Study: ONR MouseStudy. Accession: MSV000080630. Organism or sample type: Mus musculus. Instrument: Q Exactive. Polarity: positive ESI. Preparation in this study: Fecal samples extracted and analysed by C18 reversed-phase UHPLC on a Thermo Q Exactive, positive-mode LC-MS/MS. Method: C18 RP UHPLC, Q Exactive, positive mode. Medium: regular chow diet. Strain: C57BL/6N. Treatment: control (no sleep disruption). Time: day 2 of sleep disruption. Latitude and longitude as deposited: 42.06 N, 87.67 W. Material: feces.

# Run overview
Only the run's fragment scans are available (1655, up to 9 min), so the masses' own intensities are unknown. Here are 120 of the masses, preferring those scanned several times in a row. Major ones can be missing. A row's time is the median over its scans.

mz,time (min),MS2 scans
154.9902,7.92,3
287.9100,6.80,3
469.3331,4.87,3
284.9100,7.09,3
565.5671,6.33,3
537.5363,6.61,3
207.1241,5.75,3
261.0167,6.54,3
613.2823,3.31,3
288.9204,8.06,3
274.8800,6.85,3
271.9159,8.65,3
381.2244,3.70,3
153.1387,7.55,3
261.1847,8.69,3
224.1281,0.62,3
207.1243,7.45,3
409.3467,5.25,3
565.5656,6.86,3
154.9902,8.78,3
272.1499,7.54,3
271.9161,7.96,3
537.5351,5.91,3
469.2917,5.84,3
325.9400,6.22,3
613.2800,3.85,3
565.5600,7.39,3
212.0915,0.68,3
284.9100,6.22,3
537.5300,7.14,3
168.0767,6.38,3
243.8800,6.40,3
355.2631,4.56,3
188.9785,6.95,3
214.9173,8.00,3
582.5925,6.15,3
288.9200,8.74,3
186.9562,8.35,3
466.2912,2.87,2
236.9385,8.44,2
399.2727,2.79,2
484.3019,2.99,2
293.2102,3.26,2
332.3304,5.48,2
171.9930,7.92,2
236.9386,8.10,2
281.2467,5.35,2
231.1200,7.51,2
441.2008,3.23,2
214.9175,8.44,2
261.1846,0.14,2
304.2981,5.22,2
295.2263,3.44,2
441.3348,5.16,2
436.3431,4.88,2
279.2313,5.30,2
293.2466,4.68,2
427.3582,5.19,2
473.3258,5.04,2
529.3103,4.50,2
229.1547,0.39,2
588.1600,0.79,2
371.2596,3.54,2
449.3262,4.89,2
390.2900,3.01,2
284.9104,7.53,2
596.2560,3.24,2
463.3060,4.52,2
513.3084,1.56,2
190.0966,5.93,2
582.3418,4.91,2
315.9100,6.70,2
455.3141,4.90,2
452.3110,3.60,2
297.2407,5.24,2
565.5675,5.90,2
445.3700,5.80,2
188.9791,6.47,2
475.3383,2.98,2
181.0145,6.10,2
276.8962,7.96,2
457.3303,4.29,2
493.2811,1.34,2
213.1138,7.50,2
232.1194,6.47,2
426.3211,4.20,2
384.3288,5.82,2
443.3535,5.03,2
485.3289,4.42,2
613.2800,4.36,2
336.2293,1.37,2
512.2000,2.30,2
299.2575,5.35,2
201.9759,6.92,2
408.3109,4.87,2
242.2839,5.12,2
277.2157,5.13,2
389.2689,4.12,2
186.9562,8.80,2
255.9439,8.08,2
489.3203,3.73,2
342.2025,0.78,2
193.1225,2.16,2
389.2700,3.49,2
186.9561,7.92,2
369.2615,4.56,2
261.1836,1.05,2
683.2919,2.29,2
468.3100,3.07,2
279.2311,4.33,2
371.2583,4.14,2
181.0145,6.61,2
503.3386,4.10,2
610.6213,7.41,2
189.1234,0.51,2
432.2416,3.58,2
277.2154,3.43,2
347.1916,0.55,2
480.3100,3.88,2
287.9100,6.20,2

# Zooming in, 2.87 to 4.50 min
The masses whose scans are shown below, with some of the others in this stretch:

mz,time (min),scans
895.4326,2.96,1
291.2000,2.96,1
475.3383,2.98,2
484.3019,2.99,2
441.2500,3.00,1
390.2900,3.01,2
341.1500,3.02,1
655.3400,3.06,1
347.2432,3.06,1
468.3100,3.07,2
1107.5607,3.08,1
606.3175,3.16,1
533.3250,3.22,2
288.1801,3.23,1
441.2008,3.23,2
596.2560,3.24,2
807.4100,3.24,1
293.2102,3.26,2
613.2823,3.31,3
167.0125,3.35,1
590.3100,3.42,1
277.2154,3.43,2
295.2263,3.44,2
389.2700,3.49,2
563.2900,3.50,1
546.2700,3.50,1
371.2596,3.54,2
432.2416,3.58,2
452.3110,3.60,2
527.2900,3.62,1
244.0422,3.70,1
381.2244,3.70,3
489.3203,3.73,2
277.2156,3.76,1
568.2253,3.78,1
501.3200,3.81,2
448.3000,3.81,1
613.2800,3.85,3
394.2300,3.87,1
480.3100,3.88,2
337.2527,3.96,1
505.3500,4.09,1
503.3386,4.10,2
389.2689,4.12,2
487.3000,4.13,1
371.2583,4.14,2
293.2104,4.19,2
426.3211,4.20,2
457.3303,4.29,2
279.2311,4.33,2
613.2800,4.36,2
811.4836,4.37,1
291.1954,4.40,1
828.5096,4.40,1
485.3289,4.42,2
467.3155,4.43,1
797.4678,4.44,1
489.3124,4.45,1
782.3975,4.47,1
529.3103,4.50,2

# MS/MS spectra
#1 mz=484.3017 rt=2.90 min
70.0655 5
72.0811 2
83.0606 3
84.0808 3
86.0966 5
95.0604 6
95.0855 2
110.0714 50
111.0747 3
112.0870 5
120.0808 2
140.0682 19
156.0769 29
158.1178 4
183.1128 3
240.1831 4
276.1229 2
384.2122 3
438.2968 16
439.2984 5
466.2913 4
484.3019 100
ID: C24H42N3O7+; most likely C24H41N3O7 as [M+H]+. No structure assigned. This scan alone may not settle the call.
Peaks: 70.0655 C4H8N+; 72.0811 C4H10N+; 83.0606 C4H7N2+; 84.0808 C5H10N+; 86.0966 C5H12N+; 95.0604 C5H7N2+; 95.0855 C7H11+; 110.0714 C5H8N3+; 112.0870 C5H10N3+; 120.0808 C8H10N+; 156.0769 C6H10N3O2+; 158.1178 C8H16NO2+; 183.1128 C9H15N2O2+; 384.2122 C18H30N3O6+; 438.2968 C23H40N3O5+; 466.2913 C24H40N3O6+; 484.3019 C24H42N3O7+ precursor

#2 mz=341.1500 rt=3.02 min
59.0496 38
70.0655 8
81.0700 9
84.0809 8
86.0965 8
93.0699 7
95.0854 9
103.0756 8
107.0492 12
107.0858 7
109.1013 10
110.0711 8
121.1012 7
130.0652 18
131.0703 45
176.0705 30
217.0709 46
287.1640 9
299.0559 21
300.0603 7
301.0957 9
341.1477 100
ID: By mass alone: 130.0652 C9H8N+, 121.1012 C9H13+, 109.1013 C8H13+, 107.0858 C8H11+, 95.0854 C7H11+, 93.0699 C7H9+, 86.0965 C5H12N+, 84.0809 C5H10N+, 81.0700 C6H9+, 70.0655 C4H8N+, 59.0496 C3H7O+. Commonly read as 130.0652 (indole methylene), 86.0965 (leucine or isoleucine immonium), 84.0809 (lysine or pipecolate immonium), though other structures fit.

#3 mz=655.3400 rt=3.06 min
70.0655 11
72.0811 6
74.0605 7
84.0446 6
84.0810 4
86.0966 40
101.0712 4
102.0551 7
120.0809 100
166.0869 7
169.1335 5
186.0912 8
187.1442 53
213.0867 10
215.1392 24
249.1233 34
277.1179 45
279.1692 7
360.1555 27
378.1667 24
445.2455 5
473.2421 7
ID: C33H47N6O8+; most likely C33H46N6O8 as [M+H]+. No structure assigned. This scan alone may not settle the call.
Peaks: 70.0655 C4H8N+; 72.0811 C4H10N+; 74.0605 C3H8NO+; 84.0446 C4H6NO+; 84.0810 C5H10N+; 86.0966 C5H12N+; 101.0712 C4H9N2O+; 102.0551 C4H8NO2+; 120.0809 C8H10N+; 166.0869 C9H12NO2+; 169.1335 C9H17N2O+; 186.0912 C12H12NO+; 187.1442 C9H19N2O2+; 213.0867 C9H13N2O4+; 215.1392 C10H19N2O3+; 249.1233 C13H17N2O3+; 360.1555 C18H22N3O5+; 378.1667 C18H24N3O6+; 445.2455 C23H33N4O5+

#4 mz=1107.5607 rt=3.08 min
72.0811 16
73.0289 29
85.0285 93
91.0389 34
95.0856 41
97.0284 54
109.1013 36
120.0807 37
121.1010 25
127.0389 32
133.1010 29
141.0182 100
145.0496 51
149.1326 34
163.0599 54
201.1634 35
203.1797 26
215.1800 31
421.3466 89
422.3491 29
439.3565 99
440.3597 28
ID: By mass alone: 149.1326 C11H17+, 133.1010 C10H13+, 121.1010 C9H13+, 120.0807 C8H10N+, 109.1013 C8H13+, 95.0856 C7H11+, 91.0389 C3H7O3+, 85.0285 C4H5O2+, 73.0289 C3H5O2+, 72.0811 C4H10N+. Commonly read as 120.0807 (phenylalanine immonium), though other structures fit.

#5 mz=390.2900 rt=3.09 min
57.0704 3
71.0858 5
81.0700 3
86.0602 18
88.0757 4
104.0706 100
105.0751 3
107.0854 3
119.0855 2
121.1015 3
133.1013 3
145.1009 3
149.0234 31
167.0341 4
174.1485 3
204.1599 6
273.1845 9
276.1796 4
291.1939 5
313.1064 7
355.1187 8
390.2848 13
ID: By mass alone: 104.0706 C4H10NO2+, 86.0602 C4H8NO+.

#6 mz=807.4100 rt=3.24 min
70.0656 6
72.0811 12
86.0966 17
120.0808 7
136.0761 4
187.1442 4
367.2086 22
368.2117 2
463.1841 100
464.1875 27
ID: By mass alone: 120.0808 C8H10N+, 86.0966 C5H12N+, 72.0811 C4H10N+, 70.0656 C4H8N+. Commonly read as 86.0966 (leucine or isoleucine immonium), though other structures fit.

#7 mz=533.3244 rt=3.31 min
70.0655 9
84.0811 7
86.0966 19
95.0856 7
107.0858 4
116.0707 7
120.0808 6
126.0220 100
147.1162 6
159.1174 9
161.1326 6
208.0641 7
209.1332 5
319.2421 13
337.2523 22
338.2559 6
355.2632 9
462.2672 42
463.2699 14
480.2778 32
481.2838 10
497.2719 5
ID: Tentatively taurohyocholic acid, CC(CCC(=O)NCCS(=O)(=O)O)C1CCC2C3C(O)C(O)C4CC(O)CCC4(C)C3CCC12C or a related isomer (C26H45NO7S, [M+NH4]+).
Peaks: 70.0655 C4H8N+; 84.0811 C5H10N+; 86.0966 C5H12N+; 95.0856 C7H11+; 107.0858 C8H11+; 116.0707 C5H10NO2+; 120.0808 C8H10N+; 126.0220 C2H8NO3S+; 147.1162 C11H15+; 159.1174 C12H15+; 161.1326 C12H17+; 208.0641 C7H14NO4S+; 355.2632 C24H35O2+; 462.2672 C26H40NO4S+; 480.2778 C26H42NO5S+
Ranked candidates for C26H45NO7S [M+NH4]+: taurohyocholic acid, CC(CCC(=O)NCCS(=O)(=O)O)C1CCC2C3C(O)C(O)C4CC(O)CCC4(C)C3CCC12C 19%; CC(CCC(=O)NCCS(=O)(=O)O)C1CCC2C3(O)CCC4CC(O)CCC4(C)C3CC(O)C12C 9%; not listed 72%

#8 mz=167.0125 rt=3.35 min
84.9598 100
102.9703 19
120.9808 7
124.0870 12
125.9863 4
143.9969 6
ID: Reads as calcium adduct ion (CaC5H7N2O2+).

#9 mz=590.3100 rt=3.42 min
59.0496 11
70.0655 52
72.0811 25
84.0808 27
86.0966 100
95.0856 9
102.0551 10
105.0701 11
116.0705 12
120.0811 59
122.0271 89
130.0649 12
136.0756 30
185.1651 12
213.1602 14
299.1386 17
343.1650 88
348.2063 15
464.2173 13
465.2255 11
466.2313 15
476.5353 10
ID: By mass alone: 130.0649 C9H8N+, 120.0811 C8H10N+, 116.0705 C5H10NO2+, 105.0701 C8H9+, 102.0551 C4H8NO2+, 95.0856 C7H11+, 86.0966 C5H12N+, 84.0808 C5H10N+, 72.0811 C4H10N+, 70.0655 C4H8N+, 59.0496 C3H7O+. Commonly read as 120.0811 (phenylalanine immonium), 86.0966 (leucine or isoleucine immonium), 84.0808 (lysine or pipecolate immonium), though other structures fit.

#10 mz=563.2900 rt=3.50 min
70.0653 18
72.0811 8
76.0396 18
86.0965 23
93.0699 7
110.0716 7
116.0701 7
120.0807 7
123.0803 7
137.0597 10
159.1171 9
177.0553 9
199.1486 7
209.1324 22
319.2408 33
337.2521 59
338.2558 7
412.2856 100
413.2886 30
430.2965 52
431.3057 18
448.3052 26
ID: By mass alone: 159.1171 C12H15+, 120.0807 C8H10N+, 116.0701 C5H10NO2+, 93.0699 C7H9+, 86.0965 C5H12N+, 76.0396 C2H6NO2+, 72.0811 C4H10N+, 70.0653 C4H8N+. Commonly read as 86.0965 (leucine or isoleucine immonium), 70.0653 (proline immonium), though other structures fit.

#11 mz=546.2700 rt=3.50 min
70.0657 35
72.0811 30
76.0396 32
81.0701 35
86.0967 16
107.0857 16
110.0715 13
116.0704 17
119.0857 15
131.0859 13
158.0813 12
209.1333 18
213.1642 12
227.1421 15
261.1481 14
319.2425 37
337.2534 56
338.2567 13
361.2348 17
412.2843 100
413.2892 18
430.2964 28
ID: Ion formula probably C26H44NO9S+.
Peaks: 70.0657 C4H8N+; 72.0811 C4H10N+; 76.0396 C2H6NO2+; 81.0701 C6H9+; 86.0967 C5H12N+; 107.0857 C8H11+; 116.0704 C5H10NO2+; 119.0857 C9H11+; 131.0859 C10H11+; 158.0813 C7H12NO3+; 209.1333 C16H17+; 213.1642 C16H21+; 227.1421 C16H19O+; 261.1481 C16H21O3+; 319.2425 C24H31+; 337.2534 C24H33O+; 412.2843 C23H40O6+•; 430.2964 C23H44NO4S+
Ranked candidates for C26H43NO9S [M+H]+: CC(CCC(=O)NCC(=O)O)C1CCC2C3C(OS(=O)(=O)O)CC4CC(O)CCC4(C)C3CC(O)C12C 15%; CC(CCC(=O)NCC(=O)O)C1CCC2C3C(O)CC4CC(OS(=O)(=O)O)CCC4(C)C3CC(O)C12C 6%; not listed 79%

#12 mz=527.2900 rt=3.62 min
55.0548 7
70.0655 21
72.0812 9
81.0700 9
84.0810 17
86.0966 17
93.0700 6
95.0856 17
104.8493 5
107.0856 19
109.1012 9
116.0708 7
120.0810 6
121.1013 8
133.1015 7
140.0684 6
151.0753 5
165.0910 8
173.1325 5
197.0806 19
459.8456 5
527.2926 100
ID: Candidate ion formulas, none certain: C33H39N2O4+ 0.08. By mass alone: 173.1325 C13H17+, 133.1015 C10H13+, 121.1013 C9H13+, 120.0810 C8H10N+, 116.0708 C5H10NO2+, 109.1012 C8H13+, 107.0856 C8H11+, 95.0856 C7H11+, 93.0700 C7H9+, 86.0966 C5H12N+, 84.0810 C5H10N+, 81.0700 C6H9+, 72.0812 C4H10N+, 70.0655 C4H8N+, 55.0548 C4H7+. Commonly read as 120.0810 (phenylalanine immonium), 86.0966 (leucine or isoleucine immonium), 84.0810 (lysine or pipecolate immonium), though other structures fit.

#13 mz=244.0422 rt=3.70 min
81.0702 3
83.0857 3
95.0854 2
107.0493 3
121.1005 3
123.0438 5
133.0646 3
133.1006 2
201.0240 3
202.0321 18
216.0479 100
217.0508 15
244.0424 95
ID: C13H10NO2S+; most likely C13H9NO2S as [M+H]+. No structure assigned.
Peaks: 123.0438 C7H7O2+; 202.0321 C11H8NOS+; 216.0479 C12H10NOS+; 244.0424 C13H10NO2S+ precursor

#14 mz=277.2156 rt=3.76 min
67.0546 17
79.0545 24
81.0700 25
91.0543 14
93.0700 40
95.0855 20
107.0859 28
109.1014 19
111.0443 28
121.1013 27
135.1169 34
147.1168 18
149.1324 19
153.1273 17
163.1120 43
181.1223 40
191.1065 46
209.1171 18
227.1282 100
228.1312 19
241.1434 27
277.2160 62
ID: Composition C18H29O2+; not identified further.
Peaks: 67.0546 C5H7+; 79.0545 C6H7+; 81.0700 C6H9+; 91.0543 C7H7+; 93.0700 C7H9+; 95.0855 C7H11+; 107.0859 C8H11+; 109.1014 C8H13+; 111.0443 C6H7O2+; 121.1013 C9H13+; 135.1169 C10H15+; 147.1168 C11H15+; 149.1324 C11H17+; 153.1273 C10H17O+; 163.1120 C11H15O+; 181.1223 C11H17O2+; 191.1065 C12H15O2+; 277.2160 C18H29O2+ precursor

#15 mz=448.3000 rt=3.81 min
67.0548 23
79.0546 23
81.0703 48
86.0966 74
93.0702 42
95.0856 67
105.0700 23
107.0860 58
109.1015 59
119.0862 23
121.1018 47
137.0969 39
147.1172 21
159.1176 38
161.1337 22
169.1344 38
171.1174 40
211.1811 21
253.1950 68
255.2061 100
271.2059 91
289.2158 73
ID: By mass alone: 171.1174 C13H15+, 169.1344 C9H17N2O+, 161.1337 C12H17+, 159.1176 C12H15+, 147.1172 C11H15+, 137.0969 C9H13O+, 121.1018 C9H13+, 119.0862 C9H11+, 109.1015 C8H13+, 107.0860 C8H11+, 105.0700 C8H9+, 95.0856 C7H11+, 93.0702 C7H9+, 86.0966 C5H12N+, 81.0703 C6H9+, 79.0546 C6H7+, 67.0548 C5H7+. Commonly read as 86.0966 (leucine or isoleucine immonium), though other structures fit.

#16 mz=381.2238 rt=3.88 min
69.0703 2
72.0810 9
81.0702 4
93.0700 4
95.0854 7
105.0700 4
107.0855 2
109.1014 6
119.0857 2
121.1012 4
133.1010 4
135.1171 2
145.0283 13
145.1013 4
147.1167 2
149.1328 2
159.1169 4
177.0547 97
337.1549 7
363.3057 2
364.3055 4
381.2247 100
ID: Ion formula probably C21H33O6+. The call may need more than this one scan.
Peaks: 93.0700 C7H9+; 95.0854 C7H11+; 105.0700 C8H9+; 109.1014 C8H13+; 121.1012 C9H13+; 133.1010 C10H13+; 145.0283 C9H5O2+; 145.1013 C11H13+; 177.0547 C10H9O3+; 381.2247 C21H33O6+ precursor

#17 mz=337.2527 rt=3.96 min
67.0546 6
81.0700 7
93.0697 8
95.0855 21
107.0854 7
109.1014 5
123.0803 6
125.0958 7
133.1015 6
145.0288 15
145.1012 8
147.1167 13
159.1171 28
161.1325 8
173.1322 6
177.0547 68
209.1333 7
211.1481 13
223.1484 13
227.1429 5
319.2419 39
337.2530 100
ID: Ion formula probably C24H33O+. This scan alone may not settle the call.
Peaks: 67.0546 C5H7+; 81.0700 C6H9+; 93.0697 C7H9+; 95.0855 C7H11+; 107.0854 C8H11+; 109.1014 C8H13+; 123.0803 C8H11O+; 125.0958 C8H13O+; 133.1015 C10H13+; 145.1012 C11H13+; 147.1167 C11H15+; 159.1171 C12H15+; 161.1325 C12H17+; 173.1322 C13H17+; 209.1333 C16H17+; 211.1481 C16H19+; 223.1484 C17H19+; 227.1429 C16H19O+; 319.2419 C24H31+; 337.2530 C24H33O+ precursor

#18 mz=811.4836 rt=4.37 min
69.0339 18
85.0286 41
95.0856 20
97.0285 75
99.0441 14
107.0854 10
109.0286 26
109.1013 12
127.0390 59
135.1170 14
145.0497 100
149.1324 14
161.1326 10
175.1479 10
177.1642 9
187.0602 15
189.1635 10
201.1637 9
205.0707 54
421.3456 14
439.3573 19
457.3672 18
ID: C43H71O14+; most likely C43H70O14 as [M+H]+. No structure assigned. Class: Prenol lipids.
Peaks: 69.0339 C4H5O+; 85.0286 C4H5O2+; 95.0856 C7H11+; 97.0285 C5H5O2+; 99.0441 C5H7O2+; 107.0854 C8H11+; 109.0286 C6H5O2+; 109.1013 C8H13+; 127.0390 C6H7O3+; 135.1170 C10H15+; 145.0497 C6H9O4+; 149.1324 C11H17+; 161.1326 C12H17+; 175.1479 C13H19+; 177.1642 C13H21+; 187.0602 C8H11O5+; 189.1635 C14H21+; 201.1637 C15H21+; 205.0707 C8H13O6+; 421.3456 C30H45O+; 439.3573 C30H47O2+; 457.3672 C30H49O3+

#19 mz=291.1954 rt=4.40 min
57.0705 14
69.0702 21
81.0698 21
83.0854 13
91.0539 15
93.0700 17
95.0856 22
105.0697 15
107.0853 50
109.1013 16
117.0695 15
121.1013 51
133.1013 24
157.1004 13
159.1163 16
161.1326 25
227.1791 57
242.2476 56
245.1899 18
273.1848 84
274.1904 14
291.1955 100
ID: Composition C18H27O3+; not identified further.
Peaks: 57.0705 C4H9+; 69.0702 C5H9+; 81.0698 C6H9+; 83.0854 C6H11+; 91.0539 C7H7+; 93.0700 C7H9+; 95.0856 C7H11+; 105.0697 C8H9+; 107.0853 C8H11+; 109.1013 C8H13+; 117.0695 C9H9+; 121.1013 C9H13+; 133.1013 C10H13+; 157.1004 C12H13+; 159.1163 C12H15+; 161.1326 C12H17+; 227.1791 C17H23+; 245.1899 C17H25O+; 273.1848 C18H25O2+; 291.1955 C18H27O3+ precursor

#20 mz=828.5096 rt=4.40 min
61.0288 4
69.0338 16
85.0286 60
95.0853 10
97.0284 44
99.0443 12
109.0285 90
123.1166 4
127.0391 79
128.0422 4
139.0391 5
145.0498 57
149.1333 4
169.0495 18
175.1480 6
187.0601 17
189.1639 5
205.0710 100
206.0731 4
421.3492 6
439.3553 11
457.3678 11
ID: Appears at about the same time as scan 18, and together they fit one molecule, C43H70O14, as [M+H]+ there and [M+NH4]+ here. So this ion is probably C43H74NO14+.
Peaks: 61.0288 C2H5O2+; 69.0338 C4H5O+; 85.0286 C4H5O2+; 95.0853 C7H11+; 97.0284 C5H5O2+; 99.0443 C5H7O2+; 109.0285 C6H5O2+; 127.0391 C6H7O3+; 139.0391 C7H7O3+; 145.0498 C6H9O4+; 169.0495 C8H9O4+; 175.1480 C13H19+; 187.0601 C8H11O5+; 189.1639 C14H21+; 205.0710 C8H13O6+; 421.3492 C30H45O+; 439.3553 C30H47O2+; 457.3678 C30H49O3+

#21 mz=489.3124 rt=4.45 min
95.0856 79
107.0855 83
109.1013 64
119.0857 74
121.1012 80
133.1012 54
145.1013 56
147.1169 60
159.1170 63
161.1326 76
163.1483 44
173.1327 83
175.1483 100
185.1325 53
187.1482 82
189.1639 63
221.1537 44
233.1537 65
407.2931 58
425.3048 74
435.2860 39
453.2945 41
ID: Best formula C30H45ClO3 as [M+H]+; not identified further.
Peaks: 95.0856 C7H11+; 107.0855 C8H11+; 109.1013 C8H13+; 119.0857 C9H11+; 121.1012 C9H13+; 133.1012 C10H13+; 145.1013 C11H13+; 147.1169 C11H15+; 159.1170 C12H15+; 161.1326 C12H17+; 163.1483 C12H19+; 173.1327 C13H17+; 175.1483 C13H19+; 185.1325 C14H17+; 187.1482 C14H19+; 189.1639 C14H21+; 221.1537 C14H21O2+; 233.1537 C15H21O2+; 407.2931 C28H39O2+; 425.3048 C28H41O3+; 453.2945 C30H42ClO+

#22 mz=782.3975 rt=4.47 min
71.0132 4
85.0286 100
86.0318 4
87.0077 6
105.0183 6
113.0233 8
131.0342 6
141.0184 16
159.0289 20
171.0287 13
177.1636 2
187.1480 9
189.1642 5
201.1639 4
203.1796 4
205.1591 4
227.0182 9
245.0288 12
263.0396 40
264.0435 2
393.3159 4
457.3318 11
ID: C39H60NO15+; most likely C39H56O15 as [M+NH4]+. No structure assigned.
Peaks: 85.0286 C4H5O2+; 87.0077 C3H3O3+; 105.0183 C3H5O4+; 113.0233 C5H5O3+; 131.0342 C5H7O4+; 141.0184 C6H5O4+; 159.0289 C6H7O5+; 171.0287 C7H7O5+; 187.1480 C14H19+; 189.1642 C14H21+; 203.1796 C15H23+; 205.1591 C14H21O+; 227.0182 C9H7O7+; 245.0288 C9H9O8+; 263.0396 C9H11O9+; 393.3159 C28H41O+; 457.3318 C29H45O4+

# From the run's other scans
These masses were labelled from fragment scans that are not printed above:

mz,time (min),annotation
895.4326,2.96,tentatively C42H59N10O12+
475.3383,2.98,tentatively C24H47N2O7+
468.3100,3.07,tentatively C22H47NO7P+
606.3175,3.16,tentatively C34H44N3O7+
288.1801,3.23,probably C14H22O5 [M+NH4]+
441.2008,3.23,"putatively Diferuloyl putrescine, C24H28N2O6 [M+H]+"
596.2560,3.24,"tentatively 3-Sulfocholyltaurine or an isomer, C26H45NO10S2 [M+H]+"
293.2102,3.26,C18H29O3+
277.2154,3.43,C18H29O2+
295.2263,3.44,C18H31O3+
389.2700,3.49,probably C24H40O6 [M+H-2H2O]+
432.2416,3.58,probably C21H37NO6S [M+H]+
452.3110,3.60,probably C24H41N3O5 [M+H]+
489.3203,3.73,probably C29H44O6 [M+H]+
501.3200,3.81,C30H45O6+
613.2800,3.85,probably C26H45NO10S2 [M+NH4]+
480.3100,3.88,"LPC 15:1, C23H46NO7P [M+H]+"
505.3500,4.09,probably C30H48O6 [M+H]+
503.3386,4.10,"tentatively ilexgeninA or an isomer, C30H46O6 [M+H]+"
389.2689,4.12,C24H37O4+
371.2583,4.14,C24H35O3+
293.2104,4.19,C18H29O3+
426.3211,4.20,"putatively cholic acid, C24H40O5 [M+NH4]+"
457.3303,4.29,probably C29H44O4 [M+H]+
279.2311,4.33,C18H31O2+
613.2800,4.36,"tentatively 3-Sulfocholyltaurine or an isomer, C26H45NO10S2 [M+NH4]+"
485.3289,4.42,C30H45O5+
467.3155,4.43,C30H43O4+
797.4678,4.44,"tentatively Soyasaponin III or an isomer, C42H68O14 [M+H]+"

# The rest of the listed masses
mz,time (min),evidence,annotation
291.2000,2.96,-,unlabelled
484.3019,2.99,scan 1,probably C24H41N3O7 [M+H]+
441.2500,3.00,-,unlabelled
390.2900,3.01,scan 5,unlabelled
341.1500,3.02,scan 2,unlabelled
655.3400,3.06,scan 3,probably C33H46N6O8 [M+H]+
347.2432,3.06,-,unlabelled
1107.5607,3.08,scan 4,unlabelled
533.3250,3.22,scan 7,"tentatively taurohyocholic acid or an isomer, C26H45NO7S [M+NH4]+"
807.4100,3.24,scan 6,unlabelled
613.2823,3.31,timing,probably [M+NH4]+ of the molecule that gives 596.2560 (tentatively 3-Sulfocholyltaurine or an isomer)
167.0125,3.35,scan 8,probably a calcium adduct ion
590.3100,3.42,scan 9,unlabelled
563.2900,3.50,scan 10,unlabelled
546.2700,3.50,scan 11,tentatively C26H44NO9S+
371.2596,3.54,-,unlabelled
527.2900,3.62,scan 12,unlabelled
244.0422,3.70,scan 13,probably C13H9NO2S [M+H]+
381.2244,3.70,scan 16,tentatively C21H33O6+
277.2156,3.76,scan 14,C18H29O2+
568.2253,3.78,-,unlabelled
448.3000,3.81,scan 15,unlabelled
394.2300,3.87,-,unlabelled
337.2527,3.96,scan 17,tentatively C24H33O+
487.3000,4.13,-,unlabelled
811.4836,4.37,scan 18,probably C43H70O14 [M+H]+
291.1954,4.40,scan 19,C18H27O3+
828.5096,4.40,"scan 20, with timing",probably [M+NH4]+ of the molecule that gives 811.4836 (C43H70O14)
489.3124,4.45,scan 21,probably C30H45ClO3 [M+H]+
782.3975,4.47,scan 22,probably C39H56O15 [M+NH4]+
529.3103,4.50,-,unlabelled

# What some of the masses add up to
- At 3.24 min, 2 masses probably come from one molecule, tentatively 3-Sulfocholyltaurine or an isomer (C26H45NO10S2): 596.2560 [M+H]+ and 613.2823 [M+NH4]+.
- At 4.37 min, 2 masses probably come from one molecule, C43H70O14: 811.4836 [M+H]+ and 828.5096 [M+NH4]+.